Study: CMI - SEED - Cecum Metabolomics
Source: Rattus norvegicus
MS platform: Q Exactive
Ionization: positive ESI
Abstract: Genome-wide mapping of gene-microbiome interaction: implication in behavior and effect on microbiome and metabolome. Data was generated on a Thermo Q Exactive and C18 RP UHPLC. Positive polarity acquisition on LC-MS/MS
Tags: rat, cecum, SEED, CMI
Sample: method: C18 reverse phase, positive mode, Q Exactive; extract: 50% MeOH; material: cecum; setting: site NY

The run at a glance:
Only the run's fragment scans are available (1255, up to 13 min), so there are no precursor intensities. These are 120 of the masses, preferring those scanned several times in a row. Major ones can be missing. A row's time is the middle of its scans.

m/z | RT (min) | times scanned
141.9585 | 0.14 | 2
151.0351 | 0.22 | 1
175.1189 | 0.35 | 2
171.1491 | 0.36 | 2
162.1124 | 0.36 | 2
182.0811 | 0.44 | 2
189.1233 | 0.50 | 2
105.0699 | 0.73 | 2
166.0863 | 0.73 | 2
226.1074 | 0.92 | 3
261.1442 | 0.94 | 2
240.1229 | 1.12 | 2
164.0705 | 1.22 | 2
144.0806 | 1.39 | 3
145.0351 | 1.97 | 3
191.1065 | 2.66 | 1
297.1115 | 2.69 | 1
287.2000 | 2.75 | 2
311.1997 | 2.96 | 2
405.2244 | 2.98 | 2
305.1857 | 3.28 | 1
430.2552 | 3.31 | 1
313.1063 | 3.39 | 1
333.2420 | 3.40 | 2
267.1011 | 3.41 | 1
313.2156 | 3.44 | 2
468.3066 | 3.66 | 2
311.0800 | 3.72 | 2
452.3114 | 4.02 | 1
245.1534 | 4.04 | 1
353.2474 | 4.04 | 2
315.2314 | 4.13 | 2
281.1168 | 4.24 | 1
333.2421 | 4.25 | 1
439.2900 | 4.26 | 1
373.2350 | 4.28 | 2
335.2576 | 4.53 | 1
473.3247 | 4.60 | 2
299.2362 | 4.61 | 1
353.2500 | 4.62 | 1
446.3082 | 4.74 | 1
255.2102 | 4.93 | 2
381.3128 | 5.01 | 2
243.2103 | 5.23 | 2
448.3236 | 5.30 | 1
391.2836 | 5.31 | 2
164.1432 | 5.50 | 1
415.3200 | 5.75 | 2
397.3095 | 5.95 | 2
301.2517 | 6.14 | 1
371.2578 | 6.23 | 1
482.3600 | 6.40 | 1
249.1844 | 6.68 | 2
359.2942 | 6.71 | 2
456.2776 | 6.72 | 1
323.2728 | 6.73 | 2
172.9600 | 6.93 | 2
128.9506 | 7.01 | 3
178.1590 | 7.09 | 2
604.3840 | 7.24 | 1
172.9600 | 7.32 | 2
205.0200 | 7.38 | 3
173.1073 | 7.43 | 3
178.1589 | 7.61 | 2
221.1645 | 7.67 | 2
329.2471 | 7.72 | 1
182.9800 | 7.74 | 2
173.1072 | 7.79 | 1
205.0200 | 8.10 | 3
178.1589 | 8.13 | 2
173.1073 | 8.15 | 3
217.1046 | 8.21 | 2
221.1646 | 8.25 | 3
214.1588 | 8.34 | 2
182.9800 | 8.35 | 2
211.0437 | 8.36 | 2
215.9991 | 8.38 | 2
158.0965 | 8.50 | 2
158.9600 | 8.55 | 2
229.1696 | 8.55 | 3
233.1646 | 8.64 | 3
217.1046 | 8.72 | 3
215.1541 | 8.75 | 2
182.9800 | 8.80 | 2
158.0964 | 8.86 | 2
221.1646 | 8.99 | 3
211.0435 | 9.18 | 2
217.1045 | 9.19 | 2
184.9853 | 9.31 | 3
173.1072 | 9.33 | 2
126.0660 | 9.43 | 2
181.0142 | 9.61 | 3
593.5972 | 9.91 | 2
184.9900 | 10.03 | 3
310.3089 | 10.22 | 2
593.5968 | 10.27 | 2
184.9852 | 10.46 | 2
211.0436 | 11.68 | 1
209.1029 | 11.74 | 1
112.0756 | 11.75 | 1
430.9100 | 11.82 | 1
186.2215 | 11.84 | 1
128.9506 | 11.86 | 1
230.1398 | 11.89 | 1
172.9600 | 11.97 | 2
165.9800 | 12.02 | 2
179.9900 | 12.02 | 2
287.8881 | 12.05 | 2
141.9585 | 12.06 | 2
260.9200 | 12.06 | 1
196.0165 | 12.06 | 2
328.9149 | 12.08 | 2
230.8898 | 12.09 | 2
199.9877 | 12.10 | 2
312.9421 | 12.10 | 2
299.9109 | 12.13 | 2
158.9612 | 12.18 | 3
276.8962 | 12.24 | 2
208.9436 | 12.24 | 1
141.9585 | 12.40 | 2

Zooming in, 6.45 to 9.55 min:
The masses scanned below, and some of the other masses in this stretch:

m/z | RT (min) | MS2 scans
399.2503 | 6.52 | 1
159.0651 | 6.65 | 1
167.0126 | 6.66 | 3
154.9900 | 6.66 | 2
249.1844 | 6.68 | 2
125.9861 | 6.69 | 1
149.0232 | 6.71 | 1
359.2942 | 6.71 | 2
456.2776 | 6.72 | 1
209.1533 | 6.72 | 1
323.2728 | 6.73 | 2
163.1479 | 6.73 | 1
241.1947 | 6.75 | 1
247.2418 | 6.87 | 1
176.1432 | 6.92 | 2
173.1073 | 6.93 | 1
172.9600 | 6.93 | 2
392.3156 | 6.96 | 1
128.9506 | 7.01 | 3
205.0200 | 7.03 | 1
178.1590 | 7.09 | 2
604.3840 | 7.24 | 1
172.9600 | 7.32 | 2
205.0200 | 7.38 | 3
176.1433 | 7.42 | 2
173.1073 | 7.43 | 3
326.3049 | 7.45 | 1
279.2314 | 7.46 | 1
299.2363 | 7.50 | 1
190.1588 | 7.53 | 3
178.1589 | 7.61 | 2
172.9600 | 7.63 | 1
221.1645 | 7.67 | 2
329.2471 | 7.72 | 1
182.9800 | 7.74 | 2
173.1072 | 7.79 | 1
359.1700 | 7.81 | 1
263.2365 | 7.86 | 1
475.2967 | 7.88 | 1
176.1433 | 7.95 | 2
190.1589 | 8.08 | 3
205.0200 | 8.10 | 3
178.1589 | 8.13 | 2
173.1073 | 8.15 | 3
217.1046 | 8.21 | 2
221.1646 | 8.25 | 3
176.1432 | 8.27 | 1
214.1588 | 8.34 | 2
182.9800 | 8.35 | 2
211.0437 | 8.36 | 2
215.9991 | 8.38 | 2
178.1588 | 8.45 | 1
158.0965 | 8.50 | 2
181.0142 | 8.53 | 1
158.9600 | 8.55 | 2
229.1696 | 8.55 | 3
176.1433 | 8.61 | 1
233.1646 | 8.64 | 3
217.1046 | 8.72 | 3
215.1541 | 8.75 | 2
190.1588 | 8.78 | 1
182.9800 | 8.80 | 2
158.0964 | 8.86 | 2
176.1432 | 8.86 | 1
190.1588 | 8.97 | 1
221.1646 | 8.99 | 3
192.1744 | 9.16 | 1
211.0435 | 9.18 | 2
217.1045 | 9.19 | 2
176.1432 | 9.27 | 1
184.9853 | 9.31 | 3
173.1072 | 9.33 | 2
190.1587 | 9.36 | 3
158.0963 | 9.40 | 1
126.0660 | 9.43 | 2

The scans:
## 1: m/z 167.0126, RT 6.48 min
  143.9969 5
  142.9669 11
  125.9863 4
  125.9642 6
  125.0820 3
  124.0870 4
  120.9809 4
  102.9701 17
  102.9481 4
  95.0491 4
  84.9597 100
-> Reads as inorganic or metal-containing ion.

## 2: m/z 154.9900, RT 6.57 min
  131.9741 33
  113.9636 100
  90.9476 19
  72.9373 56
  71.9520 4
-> Reads as inorganic or metal-containing ion.

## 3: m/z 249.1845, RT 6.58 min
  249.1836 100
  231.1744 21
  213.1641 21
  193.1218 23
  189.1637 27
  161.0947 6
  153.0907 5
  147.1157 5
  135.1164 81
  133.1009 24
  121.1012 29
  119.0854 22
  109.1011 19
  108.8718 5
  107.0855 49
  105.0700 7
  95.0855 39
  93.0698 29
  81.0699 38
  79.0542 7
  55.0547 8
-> Composition C16H25O2+; not identified further.
Peaks:
  249.1836 C16H25O2+ precursor
  231.1744 C16H23O+
  213.1641 C16H21+
  193.1218 C12H17O2+
  189.1637 C14H21+
  153.0907 C9H13O2+
  135.1164 C10H15+
  133.1009 C10H13+
  121.1012 C9H13+
  119.0854 C9H11+
  109.1011 C8H13+
  107.0855 C8H11+
  105.0700 C8H9+
  95.0855 C7H11+
  93.0698 C7H9+
  81.0699 C6H9+
  79.0542 C6H7+
  55.0547 C4H7+

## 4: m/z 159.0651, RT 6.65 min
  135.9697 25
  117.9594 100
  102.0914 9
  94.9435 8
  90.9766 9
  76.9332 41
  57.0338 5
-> Reads as inorganic or metal-containing ion.

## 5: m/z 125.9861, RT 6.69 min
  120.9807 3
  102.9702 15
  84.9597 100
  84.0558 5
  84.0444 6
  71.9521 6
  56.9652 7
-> Reads as calcium adduct ion (CaC3H4NO2+).

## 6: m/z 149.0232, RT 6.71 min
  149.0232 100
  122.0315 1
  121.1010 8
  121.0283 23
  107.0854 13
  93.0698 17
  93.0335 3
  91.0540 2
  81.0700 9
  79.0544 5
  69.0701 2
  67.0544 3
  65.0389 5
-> Composition C8H5O3+; not identified further.

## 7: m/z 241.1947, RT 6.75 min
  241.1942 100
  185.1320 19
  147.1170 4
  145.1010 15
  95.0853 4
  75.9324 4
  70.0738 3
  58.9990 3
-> Composition C18H25+; not identified further.
Peaks:
  241.1942 C18H25+ precursor
  185.1320 C14H17+
  147.1170 C11H15+
  145.1010 C11H13+
  95.0853 C7H11+

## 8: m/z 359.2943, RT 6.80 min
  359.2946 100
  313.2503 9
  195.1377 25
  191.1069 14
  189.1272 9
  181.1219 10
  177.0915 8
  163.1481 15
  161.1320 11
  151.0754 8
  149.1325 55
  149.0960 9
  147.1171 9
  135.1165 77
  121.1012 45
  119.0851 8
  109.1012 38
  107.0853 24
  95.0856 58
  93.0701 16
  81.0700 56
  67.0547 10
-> Composition C24H39O2+; not identified further.
Peaks:
  359.2946 C24H39O2+ precursor
  195.1377 C12H19O2+
  191.1069 C12H15O2+
  189.1272 C13H17O+
  181.1219 C11H17O2+
  177.0915 C11H13O2+
  163.1481 C12H19+
  161.1320 C12H17+
  151.0754 C9H11O2+
  149.1325 C11H17+
  149.0960 C10H13O+
  147.1171 C11H15+
  135.1165 C10H15+
  121.1012 C9H13+
  119.0851 C9H11+
  109.1012 C8H13+
  107.0853 C8H11+
  95.0856 C7H11+
  93.0701 C7H9+
  81.0700 C6H9+
  67.0547 C5H7+

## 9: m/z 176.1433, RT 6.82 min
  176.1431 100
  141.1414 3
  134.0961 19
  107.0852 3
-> Composition C12H18N+; not identified further.
Peaks:
  176.1431 C12H18N+ precursor
  134.0961 C9H12N+
  107.0852 C8H11+

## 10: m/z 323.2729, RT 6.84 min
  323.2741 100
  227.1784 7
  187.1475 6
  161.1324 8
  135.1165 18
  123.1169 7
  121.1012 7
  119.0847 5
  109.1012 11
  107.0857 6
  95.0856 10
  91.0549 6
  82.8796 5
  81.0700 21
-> Best ion formula, uncertain: C24H35+.
Peaks:
  323.2741 C24H35+ precursor
  227.1784 C17H23+
  187.1475 C14H19+
  161.1324 C12H17+
  135.1165 C10H15+
  123.1169 C9H15+
  121.1012 C9H13+
  119.0847 C9H11+
  109.1012 C8H13+
  107.0857 C8H11+
  95.0856 C7H11+
  91.0549 C7H7+
  81.0700 C6H9+

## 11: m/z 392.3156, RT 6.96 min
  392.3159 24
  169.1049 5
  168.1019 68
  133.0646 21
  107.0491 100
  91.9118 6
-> C24H42NO3+; most likely C24H41NO3 as [M+H]+. No structure assigned.
Peaks:
  392.3159 C24H42NO3+ precursor
  168.1019 C9H14NO2+
  133.0646 C9H9O+
  107.0491 C7H7O+
Structure candidates for C24H41NO3 [M+H]+, most likely first:
  CCCCCCCCCCCCCCC(=O)NC(CO)Cc1ccc(O)cc1 (in silico) (0.16)
  other (0.84)

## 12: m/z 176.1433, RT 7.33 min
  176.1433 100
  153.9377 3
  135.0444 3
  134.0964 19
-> Composition C12H18N+; not identified further.
Peaks:
  176.1433 C12H18N+ precursor
  134.0964 C9H12N+

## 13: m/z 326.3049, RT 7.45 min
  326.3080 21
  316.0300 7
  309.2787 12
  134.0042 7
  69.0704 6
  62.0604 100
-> N-acylethanolamine; NAE 18:1; C20H39NO2; [M+H]+. The chain is known only by its carbons and double bonds.
Peaks:
  326.3080 C20H40NO2+ precursor
  309.2787 C20H37O2+
  69.0704 C5H9+
  62.0604 C2H8NO+

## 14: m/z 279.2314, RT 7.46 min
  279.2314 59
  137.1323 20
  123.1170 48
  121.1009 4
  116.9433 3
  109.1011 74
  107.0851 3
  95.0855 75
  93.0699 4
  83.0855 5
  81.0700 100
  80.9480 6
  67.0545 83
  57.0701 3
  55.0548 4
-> Composition C18H31O2+; not identified further.
Peaks:
  279.2314 C18H31O2+ precursor
  137.1323 C10H17+
  123.1170 C9H15+
  121.1009 C9H13+
  109.1011 C8H13+
  95.0855 C7H11+
  83.0855 C6H11+
  81.0700 C6H9+
  67.0545 C5H7+

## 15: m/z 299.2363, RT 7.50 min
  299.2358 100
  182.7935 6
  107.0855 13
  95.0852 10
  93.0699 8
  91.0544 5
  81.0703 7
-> Composition C21H31O+; not identified further.
Peaks:
  299.2358 C21H31O+ precursor
  107.0855 C8H11+
  95.0852 C7H11+
  93.0699 C7H9+
  91.0544 C7H7+
  81.0703 C6H9+

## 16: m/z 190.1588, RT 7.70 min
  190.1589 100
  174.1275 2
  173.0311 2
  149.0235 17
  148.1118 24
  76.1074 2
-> Composition C13H20N+; not identified further.
Peaks:
  190.1589 C13H20N+ precursor
  174.1275 C12H16N+
  148.1118 C10H14N+
Structure candidates for C13H19N [M+H]+, most likely first:
  3,3-dimethyl-6-propan-2-yl-1,2-dihydroindole, CC(C)c1ccc2c(c1)NCC2(C)C (0.04)
  2-methyl-8-propan-2-yl-1,2,3,4-tetrahydroquinoline, CC1CCc2cccc(C(C)C)c2N1 (0.04)
  3,3-dimethyl-7-propan-2-yl-1,2-dihydroindole, CC(C)c1cccc2c1NCC2(C)C (0.04)
  other (0.88)

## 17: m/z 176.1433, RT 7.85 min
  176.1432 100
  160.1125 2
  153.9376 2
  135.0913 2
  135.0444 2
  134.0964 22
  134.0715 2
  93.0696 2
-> Composition C12H18N+; not identified further.
Peaks:
  176.1432 C12H18N+ precursor
  160.1125 C11H14N+
  134.0964 C9H12N+
  93.0696 C7H9+

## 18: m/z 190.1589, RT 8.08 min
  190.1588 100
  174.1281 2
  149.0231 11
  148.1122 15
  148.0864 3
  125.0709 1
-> Composition C13H20N+; not identified further.
Peaks:
  190.1588 C13H20N+ precursor
  174.1281 C12H16N+
  148.1122 C10H14N+
Structure candidates for C13H19N [M+H]+, most likely first:
  3,3-dimethyl-6-propan-2-yl-1,2-dihydroindole, CC(C)c1ccc2c(c1)NCC2(C)C (0.04)
  2-methyl-8-propan-2-yl-1,2,3,4-tetrahydroquinoline, CC1CCc2cccc(C(C)C)c2N1 (0.04)
  3,3-dimethyl-7-propan-2-yl-1,2-dihydroindole, CC(C)c1cccc2c1NCC2(C)C (0.04)
  other (0.88)

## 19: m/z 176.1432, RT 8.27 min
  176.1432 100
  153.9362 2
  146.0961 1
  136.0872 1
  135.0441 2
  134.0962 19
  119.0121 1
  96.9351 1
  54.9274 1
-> Composition C12H18N+; not identified further.
Peaks:
  176.1432 C12H18N+ precursor
  146.0961 C10H12N+
  134.0962 C9H12N+

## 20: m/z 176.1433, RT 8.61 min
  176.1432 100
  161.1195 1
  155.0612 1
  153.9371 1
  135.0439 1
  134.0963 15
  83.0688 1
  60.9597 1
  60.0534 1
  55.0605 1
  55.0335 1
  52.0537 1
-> Composition C12H18N+; not identified further.
Peaks:
  176.1432 C12H18N+ precursor
  134.0963 C9H12N+

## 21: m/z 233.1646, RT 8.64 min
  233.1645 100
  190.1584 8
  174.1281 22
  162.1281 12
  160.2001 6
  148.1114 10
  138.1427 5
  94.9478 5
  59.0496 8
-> Composition C14H21N2O+; not identified further.
Peaks:
  233.1645 C14H21N2O+ precursor
  190.1584 C13H20N+
  174.1281 C12H16N+
  162.1281 C11H16N+
  148.1114 C10H14N+
  59.0496 C3H7O+

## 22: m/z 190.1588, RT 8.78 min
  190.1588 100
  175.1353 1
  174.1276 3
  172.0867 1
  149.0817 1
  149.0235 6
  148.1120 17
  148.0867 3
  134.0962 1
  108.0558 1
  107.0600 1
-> Composition C13H20N+; not identified further.
Peaks:
  190.1588 C13H20N+ precursor
  174.1276 C12H16N+
  148.1120 C10H14N+
  134.0962 C9H12N+

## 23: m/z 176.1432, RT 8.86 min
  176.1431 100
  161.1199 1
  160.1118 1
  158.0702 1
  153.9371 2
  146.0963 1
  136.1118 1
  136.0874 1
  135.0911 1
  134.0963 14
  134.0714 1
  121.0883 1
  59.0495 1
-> Composition C12H18N+; not identified further.
Peaks:
  176.1431 C12H18N+ precursor
  160.1118 C11H14N+
  146.0963 C10H12N+
  136.1118 C9H14N+
  134.0963 C9H12N+

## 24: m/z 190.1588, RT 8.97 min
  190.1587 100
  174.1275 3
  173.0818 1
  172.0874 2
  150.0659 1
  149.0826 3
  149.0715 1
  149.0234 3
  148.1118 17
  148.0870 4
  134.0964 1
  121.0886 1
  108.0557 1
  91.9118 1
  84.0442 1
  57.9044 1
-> Composition C13H20N+; not identified further.
Peaks:
  190.1587 C13H20N+ precursor
  174.1275 C12H16N+
  148.1118 C10H14N+
  134.0964 C9H12N+

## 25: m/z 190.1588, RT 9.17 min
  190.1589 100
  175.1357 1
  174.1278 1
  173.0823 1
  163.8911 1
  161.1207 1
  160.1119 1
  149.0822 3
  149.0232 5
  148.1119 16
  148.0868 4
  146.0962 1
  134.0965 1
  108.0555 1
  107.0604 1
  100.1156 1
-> Composition C13H20N+; not identified further.
Peaks:
  190.1589 C13H20N+ precursor
  174.1278 C12H16N+
  160.1119 C11H14N+
  148.1119 C10H14N+
  146.0962 C10H12N+
  134.0965 C9H12N+
Structure candidates for C13H19N [M+H]+, most likely first:
  3,3-dimethyl-6-propan-2-yl-1,2-dihydroindole, CC(C)c1ccc2c(c1)NCC2(C)C (0.04)
  2-methyl-8-propan-2-yl-1,2,3,4-tetrahydroquinoline, CC1CCc2cccc(C(C)C)c2N1 (0.04)
  3,3-dimethyl-7-propan-2-yl-1,2-dihydroindole, CC(C)c1cccc2c1NCC2(C)C (0.04)
  other (0.88)

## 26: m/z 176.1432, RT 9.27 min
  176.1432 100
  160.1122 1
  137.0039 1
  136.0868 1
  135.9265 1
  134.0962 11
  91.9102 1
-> Composition C12H18N+; not identified further.
Peaks:
  176.1432 C12H18N+ precursor
  160.1122 C11H14N+
  134.0962 C9H12N+

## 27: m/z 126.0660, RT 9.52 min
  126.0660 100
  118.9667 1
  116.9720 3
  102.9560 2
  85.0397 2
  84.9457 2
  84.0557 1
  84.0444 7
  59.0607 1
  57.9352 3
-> C5H8N3O+; most likely C5H7N3O as [M+H]+. No structure assigned.
Peaks:
  126.0660 C5H8N3O+ precursor
  85.0397 C3H5N2O+
  84.0557 C3H6N3+
  84.0444 C4H6NO+
  59.0607 C2H7N2+
Structure candidates for C5H7N3O [M+H]+, most likely first:
  2-amino-4-hydroxy-6-methylpyrimidine, Cc1cc(O)nc(N)n1 (0.48)
  other (0.52)

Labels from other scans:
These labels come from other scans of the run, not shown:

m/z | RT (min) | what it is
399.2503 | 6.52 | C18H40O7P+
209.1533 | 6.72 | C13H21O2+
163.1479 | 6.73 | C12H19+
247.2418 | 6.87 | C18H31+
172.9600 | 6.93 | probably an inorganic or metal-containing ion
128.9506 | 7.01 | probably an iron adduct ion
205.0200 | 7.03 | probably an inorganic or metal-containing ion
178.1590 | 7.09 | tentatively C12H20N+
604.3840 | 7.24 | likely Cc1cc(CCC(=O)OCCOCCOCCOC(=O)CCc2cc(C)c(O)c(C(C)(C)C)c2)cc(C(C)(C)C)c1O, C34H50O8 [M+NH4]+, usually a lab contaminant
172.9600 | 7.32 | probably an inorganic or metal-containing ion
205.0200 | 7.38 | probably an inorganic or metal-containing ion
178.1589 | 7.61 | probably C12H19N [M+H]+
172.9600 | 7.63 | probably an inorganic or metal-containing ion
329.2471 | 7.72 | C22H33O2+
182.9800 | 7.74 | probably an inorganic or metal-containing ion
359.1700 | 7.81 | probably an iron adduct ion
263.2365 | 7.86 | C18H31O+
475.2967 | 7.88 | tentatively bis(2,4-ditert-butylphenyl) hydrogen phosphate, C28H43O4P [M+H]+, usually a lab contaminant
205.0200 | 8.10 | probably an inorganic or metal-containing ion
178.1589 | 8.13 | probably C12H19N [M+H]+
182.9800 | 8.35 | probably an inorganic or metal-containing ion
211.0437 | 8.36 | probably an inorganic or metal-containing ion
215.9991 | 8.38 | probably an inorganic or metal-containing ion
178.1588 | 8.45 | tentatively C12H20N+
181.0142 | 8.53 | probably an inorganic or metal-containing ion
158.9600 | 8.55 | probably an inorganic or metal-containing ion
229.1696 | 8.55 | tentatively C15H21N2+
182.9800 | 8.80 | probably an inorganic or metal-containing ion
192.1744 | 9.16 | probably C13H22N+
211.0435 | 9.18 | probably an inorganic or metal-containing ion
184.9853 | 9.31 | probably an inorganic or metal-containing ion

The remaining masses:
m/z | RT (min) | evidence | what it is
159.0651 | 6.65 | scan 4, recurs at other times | probably an inorganic or metal-containing ion (perhaps background, or a peak's tail)
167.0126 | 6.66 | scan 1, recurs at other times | probably an inorganic or metal-containing ion (perhaps background, or a peak's tail)
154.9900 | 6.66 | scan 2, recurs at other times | probably an inorganic or metal-containing ion (perhaps background, or a peak's tail)
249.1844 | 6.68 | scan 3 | C16H25O2+
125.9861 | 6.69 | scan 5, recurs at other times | probably a calcium adduct ion (perhaps background, or a peak's tail)
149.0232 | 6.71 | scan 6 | probably C8H5O3+
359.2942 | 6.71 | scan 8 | C24H39O2+
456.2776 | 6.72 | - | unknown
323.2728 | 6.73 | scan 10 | tentatively C24H35+
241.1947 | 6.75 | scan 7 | C18H25+
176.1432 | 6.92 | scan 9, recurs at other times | C12H18N+ (perhaps background, or a peak's tail)
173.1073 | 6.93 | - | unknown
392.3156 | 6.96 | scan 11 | probably C24H41NO3 [M+H]+
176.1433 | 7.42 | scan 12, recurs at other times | C12H18N+ (perhaps background, or a peak's tail)
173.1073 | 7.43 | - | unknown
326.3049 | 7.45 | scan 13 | NAE 18:1, C20H39NO2 [M+H]+
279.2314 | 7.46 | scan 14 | C18H31O2+
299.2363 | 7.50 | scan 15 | C21H31O+
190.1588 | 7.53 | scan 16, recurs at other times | C13H20N+ (perhaps background, or a peak's tail)
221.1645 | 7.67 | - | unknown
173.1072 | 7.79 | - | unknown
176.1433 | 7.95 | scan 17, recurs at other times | C12H18N+ (perhaps background, or a peak's tail)
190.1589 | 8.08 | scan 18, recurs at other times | C13H20N+ (perhaps background, or a peak's tail)
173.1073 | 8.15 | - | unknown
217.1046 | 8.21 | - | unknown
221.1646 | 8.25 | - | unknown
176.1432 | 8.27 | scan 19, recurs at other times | C12H18N+ (perhaps background, or a peak's tail)
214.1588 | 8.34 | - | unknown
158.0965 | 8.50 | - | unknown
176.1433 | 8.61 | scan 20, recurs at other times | C12H18N+ (perhaps background, or a peak's tail)
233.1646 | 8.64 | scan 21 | C14H21N2O+
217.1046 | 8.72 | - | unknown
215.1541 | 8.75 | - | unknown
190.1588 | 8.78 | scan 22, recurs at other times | C13H20N+ (perhaps background, or a peak's tail)
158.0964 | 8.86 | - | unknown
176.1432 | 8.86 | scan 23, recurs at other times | C12H18N+ (perhaps background, or a peak's tail)
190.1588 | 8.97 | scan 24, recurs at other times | C13H20N+ (perhaps background, or a peak's tail)
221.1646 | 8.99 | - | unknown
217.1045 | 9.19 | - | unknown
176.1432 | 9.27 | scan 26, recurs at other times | C12H18N+ (perhaps background, or a peak's tail)
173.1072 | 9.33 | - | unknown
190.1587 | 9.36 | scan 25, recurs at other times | C13H20N+ (perhaps background, or a peak's tail)
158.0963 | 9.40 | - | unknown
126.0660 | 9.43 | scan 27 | probably C5H7N3O [M+H]+